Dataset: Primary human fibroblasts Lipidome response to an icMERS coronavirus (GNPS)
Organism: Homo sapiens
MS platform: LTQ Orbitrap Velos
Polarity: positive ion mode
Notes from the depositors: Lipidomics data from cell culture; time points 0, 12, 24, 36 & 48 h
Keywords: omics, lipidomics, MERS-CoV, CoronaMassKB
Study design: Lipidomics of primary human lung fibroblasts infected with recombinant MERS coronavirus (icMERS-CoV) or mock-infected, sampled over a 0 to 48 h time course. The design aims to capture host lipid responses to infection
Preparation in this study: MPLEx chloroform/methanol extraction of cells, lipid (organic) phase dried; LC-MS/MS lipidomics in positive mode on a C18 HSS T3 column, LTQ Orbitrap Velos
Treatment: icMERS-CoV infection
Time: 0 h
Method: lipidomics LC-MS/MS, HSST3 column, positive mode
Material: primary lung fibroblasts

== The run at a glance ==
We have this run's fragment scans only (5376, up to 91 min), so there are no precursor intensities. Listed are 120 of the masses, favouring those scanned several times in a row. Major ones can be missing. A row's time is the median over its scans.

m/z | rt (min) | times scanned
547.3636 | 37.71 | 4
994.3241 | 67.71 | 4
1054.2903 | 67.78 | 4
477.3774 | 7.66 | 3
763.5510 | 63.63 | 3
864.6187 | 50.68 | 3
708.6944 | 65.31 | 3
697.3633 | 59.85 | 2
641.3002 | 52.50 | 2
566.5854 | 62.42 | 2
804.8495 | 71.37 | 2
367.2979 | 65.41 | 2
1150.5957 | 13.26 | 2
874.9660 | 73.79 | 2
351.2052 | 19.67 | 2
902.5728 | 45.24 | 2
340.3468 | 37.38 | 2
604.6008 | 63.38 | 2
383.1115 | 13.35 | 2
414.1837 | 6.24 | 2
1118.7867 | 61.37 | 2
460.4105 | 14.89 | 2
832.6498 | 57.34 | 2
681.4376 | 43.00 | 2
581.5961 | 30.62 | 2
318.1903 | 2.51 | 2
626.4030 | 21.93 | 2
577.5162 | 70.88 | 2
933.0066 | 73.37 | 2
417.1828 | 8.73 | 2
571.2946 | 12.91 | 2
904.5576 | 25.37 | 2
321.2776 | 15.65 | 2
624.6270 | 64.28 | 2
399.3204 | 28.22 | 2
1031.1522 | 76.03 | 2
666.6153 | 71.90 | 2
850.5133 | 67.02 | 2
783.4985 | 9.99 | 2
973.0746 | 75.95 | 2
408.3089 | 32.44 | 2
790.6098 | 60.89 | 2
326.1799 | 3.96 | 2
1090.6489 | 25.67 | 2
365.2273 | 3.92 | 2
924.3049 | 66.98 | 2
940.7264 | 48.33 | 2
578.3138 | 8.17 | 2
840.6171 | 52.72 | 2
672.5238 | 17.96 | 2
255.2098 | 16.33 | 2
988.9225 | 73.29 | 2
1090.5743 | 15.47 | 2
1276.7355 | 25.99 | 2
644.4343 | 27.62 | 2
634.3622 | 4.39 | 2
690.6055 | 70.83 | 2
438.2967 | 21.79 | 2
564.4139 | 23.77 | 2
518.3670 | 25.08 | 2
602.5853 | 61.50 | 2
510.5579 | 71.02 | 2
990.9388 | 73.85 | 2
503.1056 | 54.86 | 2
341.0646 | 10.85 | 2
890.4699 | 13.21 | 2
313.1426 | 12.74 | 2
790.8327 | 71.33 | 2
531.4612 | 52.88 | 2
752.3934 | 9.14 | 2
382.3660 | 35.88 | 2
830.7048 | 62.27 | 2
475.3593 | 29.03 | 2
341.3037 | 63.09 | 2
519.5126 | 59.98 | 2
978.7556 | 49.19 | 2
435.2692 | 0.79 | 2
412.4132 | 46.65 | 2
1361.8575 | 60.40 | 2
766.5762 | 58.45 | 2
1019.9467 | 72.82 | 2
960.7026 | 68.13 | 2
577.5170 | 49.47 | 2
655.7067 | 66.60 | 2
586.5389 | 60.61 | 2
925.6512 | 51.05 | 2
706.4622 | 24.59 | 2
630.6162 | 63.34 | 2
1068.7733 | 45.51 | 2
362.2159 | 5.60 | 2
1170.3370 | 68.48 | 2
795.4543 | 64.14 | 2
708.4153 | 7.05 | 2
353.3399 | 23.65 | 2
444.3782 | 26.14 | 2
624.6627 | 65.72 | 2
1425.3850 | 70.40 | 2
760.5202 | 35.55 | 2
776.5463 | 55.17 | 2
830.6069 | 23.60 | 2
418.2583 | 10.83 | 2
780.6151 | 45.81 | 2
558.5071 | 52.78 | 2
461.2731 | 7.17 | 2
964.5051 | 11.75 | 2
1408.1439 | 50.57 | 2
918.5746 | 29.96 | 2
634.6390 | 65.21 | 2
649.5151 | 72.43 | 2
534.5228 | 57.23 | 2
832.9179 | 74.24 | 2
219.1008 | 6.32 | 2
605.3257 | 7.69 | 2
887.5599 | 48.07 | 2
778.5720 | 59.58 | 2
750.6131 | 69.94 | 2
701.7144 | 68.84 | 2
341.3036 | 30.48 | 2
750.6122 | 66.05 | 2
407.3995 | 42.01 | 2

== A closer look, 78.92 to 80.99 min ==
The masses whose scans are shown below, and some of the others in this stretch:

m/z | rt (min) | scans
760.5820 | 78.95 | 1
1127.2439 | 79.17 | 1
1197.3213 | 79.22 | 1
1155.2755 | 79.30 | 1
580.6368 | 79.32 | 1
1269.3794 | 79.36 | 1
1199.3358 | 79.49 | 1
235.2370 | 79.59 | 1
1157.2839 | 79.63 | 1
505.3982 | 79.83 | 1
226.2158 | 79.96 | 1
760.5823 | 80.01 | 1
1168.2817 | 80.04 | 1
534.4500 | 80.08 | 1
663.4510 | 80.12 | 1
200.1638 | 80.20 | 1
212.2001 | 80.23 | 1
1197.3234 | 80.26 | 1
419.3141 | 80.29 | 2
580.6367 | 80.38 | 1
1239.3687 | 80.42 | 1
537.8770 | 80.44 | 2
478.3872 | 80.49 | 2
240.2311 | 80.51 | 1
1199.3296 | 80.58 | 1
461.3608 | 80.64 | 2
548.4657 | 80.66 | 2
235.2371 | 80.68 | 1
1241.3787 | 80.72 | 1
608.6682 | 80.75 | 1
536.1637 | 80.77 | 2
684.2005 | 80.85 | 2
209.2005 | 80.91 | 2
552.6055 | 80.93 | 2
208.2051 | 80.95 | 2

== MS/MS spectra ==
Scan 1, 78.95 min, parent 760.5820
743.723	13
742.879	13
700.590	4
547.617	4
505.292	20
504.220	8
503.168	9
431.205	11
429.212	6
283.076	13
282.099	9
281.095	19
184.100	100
Composition C42H83NO8P+; not identified further.
Peaks: 505.292: C25H46O8P+; 547.617: C39H79+

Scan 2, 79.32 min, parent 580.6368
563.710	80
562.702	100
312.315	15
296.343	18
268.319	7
Reads as inorganic or metal-containing ion.

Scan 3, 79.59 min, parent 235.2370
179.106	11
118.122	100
Composition C12H31N2O2+; not identified further.
Peaks: 118.122: C6H16NO+

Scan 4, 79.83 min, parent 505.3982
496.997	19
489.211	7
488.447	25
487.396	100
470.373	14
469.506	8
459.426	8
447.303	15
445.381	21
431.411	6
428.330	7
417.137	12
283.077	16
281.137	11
Tentative composition C30H53N2O4+. Much of the strong signal is not assigned to this ion.

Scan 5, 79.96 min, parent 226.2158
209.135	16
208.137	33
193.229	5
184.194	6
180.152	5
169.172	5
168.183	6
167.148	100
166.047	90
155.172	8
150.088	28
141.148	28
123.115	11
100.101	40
Tentative composition C14H28NO+. A better scan would help confirm this. Much of the strong signal is not assigned to this ion.

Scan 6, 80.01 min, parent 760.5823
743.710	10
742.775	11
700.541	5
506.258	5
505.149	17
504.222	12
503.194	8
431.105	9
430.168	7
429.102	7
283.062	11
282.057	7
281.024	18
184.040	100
Composition C42H83NO8P+; not identified further.

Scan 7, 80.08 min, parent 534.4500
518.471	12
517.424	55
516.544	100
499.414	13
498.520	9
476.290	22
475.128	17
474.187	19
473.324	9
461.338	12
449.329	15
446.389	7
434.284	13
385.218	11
Tentative composition C33H60NO4+.

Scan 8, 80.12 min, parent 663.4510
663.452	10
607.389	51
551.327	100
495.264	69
Likely Tris(2,4-di-tert-butylphenyl)phosphate, CC(C)(C)c1ccc(OP(=O)(Oc2ccc(C(C)(C)C)cc2C(C)(C)C)Oc2ccc(C(C)(C)C)cc2C(C)(C)C)c(C(C)(C)C)c1 or a close isomer (C42H63O4P, [M+H]+).
Peaks: 495.264: C30H40O4P+; 551.327: C34H48O4P+; 607.389: C38H56O4P+; 663.452: C42H64O4P+ precursor
Possible structures for C42H63O4P [M+H]+ (probability): 0.49 Tris(2,4-di-tert-butylphenyl)phosphate, CC(C)(C)c1ccc(OP(=O)(Oc2ccc(C(C)(C)C)cc2C(C)(C)C)Oc2ccc(C(C)(C)C)cc2C(C)(C)C)c(C(C)(C)C)c1; 0.04 tris(3,5-ditert-butylphenyl) phosphate, CC(C)(C)c1cc(OP(=O)(Oc2cc(C(C)(C)C)cc(C(C)(C)C)c2)Oc2cc(C(C)(C)C)cc(C(C)(C)C)c2)cc(C(C)(C)C)c1; 0.47 not listed

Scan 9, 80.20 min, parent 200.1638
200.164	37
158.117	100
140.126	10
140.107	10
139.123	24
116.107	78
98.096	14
Likely formula C11H21NO2 ([M+H]+, ion C11H22NO2+).
Peaks: 98.096: C6H12N+; 116.107: C6H14NO+; 140.107: C8H14NO+; 158.117: C8H16NO2+; 200.164: C11H22NO2+ precursor

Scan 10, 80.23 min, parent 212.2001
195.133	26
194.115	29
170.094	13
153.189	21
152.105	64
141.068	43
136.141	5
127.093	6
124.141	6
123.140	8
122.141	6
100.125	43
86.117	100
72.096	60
Tentative composition C13H26NO+. A better scan would help confirm this. Much of the strong signal is not assigned to this ion.

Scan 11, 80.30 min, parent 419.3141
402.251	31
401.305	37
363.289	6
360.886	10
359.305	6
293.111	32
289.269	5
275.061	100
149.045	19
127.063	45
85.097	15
Tentative composition C26H43O4+. Much of the strong signal is not assigned to this ion.

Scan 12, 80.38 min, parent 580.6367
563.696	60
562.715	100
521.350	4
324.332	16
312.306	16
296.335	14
Reads as inorganic or metal-containing ion. A better scan would help confirm this.

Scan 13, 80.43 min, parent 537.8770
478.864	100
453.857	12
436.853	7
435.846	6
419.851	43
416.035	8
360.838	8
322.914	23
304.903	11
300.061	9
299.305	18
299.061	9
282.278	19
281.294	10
Reads as inorganic or metal-containing ion.

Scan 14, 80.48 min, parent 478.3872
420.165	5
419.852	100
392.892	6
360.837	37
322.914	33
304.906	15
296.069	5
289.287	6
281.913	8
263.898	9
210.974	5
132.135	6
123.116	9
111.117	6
Tentative composition C29H52NO4+. A better scan would help confirm this. Much of the strong signal is not assigned to this ion.

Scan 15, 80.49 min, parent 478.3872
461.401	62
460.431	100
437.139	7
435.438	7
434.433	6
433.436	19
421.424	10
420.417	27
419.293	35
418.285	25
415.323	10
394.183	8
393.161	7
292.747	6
Tentative composition C29H52NO4+. Much of the strong signal is not assigned to this ion.

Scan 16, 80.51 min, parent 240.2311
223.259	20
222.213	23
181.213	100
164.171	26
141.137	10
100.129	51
Tentative composition C15H30NO+. A better scan would help confirm this. Much of the strong signal is not assigned to this ion.

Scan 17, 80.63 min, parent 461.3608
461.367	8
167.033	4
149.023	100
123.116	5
Likely formula C29H48O4 ([M+H]+, ion C29H49O4+). Class: Benzene and substituted derivatives. A better scan would help confirm this.
Peaks: 123.116: C9H15+; 149.023: C8H5O3+; 167.033: C8H7O4+
Possible structures for C29H48O4 [M+H]+ (probability): 0.22 1-O-decyl 2-O-undecyl benzene-1,2-dicarboxylate, CCCCCCCCCCCOC(=O)c1ccccc1C(=O)OCCCCCCCCCC; 0.04 CCCCCCCCCCCCCCOC(=O)c1ccccc1C(=O)OC(C(C)C)C(C)C; 0.03 2-O-heptan-2-yl 1-O-tetradecyl benzene-1,2-dicarboxylate, CCCCCCCCCCCCCCOC(=O)c1ccccc1C(=O)OC(C)CCCCC; 0.03 1-O-decyl 2-O-(9-methyldecyl) benzene-1,2-dicarboxylate, CCCCCCCCCCOC(=O)c1ccccc1C(=O)OCCCCCCCCC(C)C; 0.68 not listed

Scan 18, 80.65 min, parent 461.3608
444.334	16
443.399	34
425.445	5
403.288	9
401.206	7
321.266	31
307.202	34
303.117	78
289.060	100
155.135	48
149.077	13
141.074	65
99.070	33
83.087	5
Composition C29H49O4+; not identified further. A better scan would help confirm this. Much of the strong signal is not assigned to this ion.

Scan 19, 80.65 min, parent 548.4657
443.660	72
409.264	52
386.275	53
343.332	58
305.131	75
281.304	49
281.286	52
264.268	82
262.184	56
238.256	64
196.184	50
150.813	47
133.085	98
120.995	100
Tentative composition C34H62NO4+. A better scan would help confirm this.

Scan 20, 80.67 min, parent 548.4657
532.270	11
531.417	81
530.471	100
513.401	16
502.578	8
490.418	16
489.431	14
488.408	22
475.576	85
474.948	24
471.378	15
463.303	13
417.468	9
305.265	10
Tentative composition C34H62NO4+. A better scan would help confirm this. Much of the strong signal is not assigned to this ion.

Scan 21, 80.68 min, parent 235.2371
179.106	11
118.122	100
Composition C12H31N2O2+; not identified further.
Peaks: 118.122: C6H16NO+

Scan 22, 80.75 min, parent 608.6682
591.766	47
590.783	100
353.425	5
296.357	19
Reads as inorganic or metal-containing ion. A better scan would help confirm this.

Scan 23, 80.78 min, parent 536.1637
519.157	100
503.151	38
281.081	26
Reads as siloxane background ion. A better scan would help confirm this.

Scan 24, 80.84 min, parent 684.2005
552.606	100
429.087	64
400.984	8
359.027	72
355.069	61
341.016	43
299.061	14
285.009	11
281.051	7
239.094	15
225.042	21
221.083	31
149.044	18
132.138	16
Reads as siloxane background ion.

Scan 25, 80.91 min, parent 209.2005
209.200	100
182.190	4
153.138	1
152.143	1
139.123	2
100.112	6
Likely formula C13H24N2 ([M+H]+, ion C13H25N2+).
Peaks: 100.112: C6H14N+; 139.123: C8H15N2+; 152.143: C10H18N+; 153.138: C9H17N2+; 182.190: C12H24N+; 209.200: C13H25N2+ precursor

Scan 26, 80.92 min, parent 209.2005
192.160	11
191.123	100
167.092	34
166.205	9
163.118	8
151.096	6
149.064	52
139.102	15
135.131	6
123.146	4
Composition C13H25N2+; not identified further. A better scan would help confirm this. Much of the strong signal is not assigned to this ion.

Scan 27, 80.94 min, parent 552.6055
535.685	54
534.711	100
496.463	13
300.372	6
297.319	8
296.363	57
Tentative composition C37H78NO+. A better scan would help confirm this.

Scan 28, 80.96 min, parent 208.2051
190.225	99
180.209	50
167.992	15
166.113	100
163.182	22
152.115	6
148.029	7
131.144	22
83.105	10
Tentative composition C14H26N+. Much of the strong signal is not assigned to this ion.

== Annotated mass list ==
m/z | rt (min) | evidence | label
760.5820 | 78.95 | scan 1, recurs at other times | C42H83NO8P+ (perhaps background, or a peak's tail)
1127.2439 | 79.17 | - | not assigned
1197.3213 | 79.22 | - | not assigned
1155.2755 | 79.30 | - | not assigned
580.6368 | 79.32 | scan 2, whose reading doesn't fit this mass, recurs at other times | not assigned (perhaps background, or a peak's tail)
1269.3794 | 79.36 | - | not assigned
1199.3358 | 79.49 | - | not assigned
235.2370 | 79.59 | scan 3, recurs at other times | C12H31N2O2+ (perhaps background, or a peak's tail)
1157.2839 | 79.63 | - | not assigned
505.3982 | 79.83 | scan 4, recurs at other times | tentatively C30H53N2O4+ (the spectrum may be mixed) (perhaps background, or a peak's tail)
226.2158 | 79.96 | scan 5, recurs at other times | tentatively C14H28NO+ (the spectrum may be mixed) (perhaps background, or a peak's tail)
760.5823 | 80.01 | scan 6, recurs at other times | probably C42H83NO8P+ (perhaps background, or a peak's tail)
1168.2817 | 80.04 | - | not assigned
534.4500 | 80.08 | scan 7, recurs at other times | tentatively C33H60NO4+ (perhaps background, or a peak's tail)
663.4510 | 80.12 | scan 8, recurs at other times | likely Tris(2,4-di-tert-butylphenyl)phosphate or an isomer, C42H63O4P [M+H]+, usually a lab contaminant (perhaps background, or a peak's tail)
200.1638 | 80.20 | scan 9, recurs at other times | probably C11H21NO2 [M+H]+ (perhaps background, or a peak's tail)
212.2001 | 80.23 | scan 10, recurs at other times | tentatively C13H26NO+ (the spectrum may be mixed) (perhaps background, or a peak's tail)
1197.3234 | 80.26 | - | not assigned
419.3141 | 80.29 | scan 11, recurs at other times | tentatively C26H43O4+ (the spectrum may be mixed) (perhaps background, or a peak's tail)
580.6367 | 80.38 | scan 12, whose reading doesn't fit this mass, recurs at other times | not assigned (perhaps background, or a peak's tail)
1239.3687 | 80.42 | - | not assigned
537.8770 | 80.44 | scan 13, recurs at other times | probably an inorganic or metal-containing ion (perhaps background, or a peak's tail)
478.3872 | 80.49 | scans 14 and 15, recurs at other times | tentatively C29H52NO4+ (the spectrum may be mixed) (perhaps background, or a peak's tail)
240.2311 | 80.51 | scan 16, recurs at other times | tentatively C15H30NO+ (the spectrum may be mixed) (perhaps background, or a peak's tail)
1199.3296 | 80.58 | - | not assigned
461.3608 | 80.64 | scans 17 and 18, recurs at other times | probably C29H48O4 [M+H]+ (perhaps background, or a peak's tail)
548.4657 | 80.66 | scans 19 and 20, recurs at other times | tentatively C34H62NO4+ (perhaps background, or a peak's tail)
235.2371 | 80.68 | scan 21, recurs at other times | C12H31N2O2+ (perhaps background, or a peak's tail)
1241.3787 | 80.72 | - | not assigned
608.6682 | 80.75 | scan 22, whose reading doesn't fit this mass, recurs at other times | not assigned (perhaps background, or a peak's tail)
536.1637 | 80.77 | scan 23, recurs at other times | probably a siloxane background ion (perhaps background, or a peak's tail)
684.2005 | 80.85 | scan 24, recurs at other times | probably a siloxane background ion (perhaps background, or a peak's tail)
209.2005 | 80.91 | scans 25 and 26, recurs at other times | probably C13H24N2 [M+H]+ (perhaps background, or a peak's tail)
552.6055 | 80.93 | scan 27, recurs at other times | tentatively C37H78NO+ (perhaps background, or a peak's tail)
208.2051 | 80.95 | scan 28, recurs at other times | tentatively C14H26N+ (the spectrum may be mixed) (perhaps background, or a peak's tail)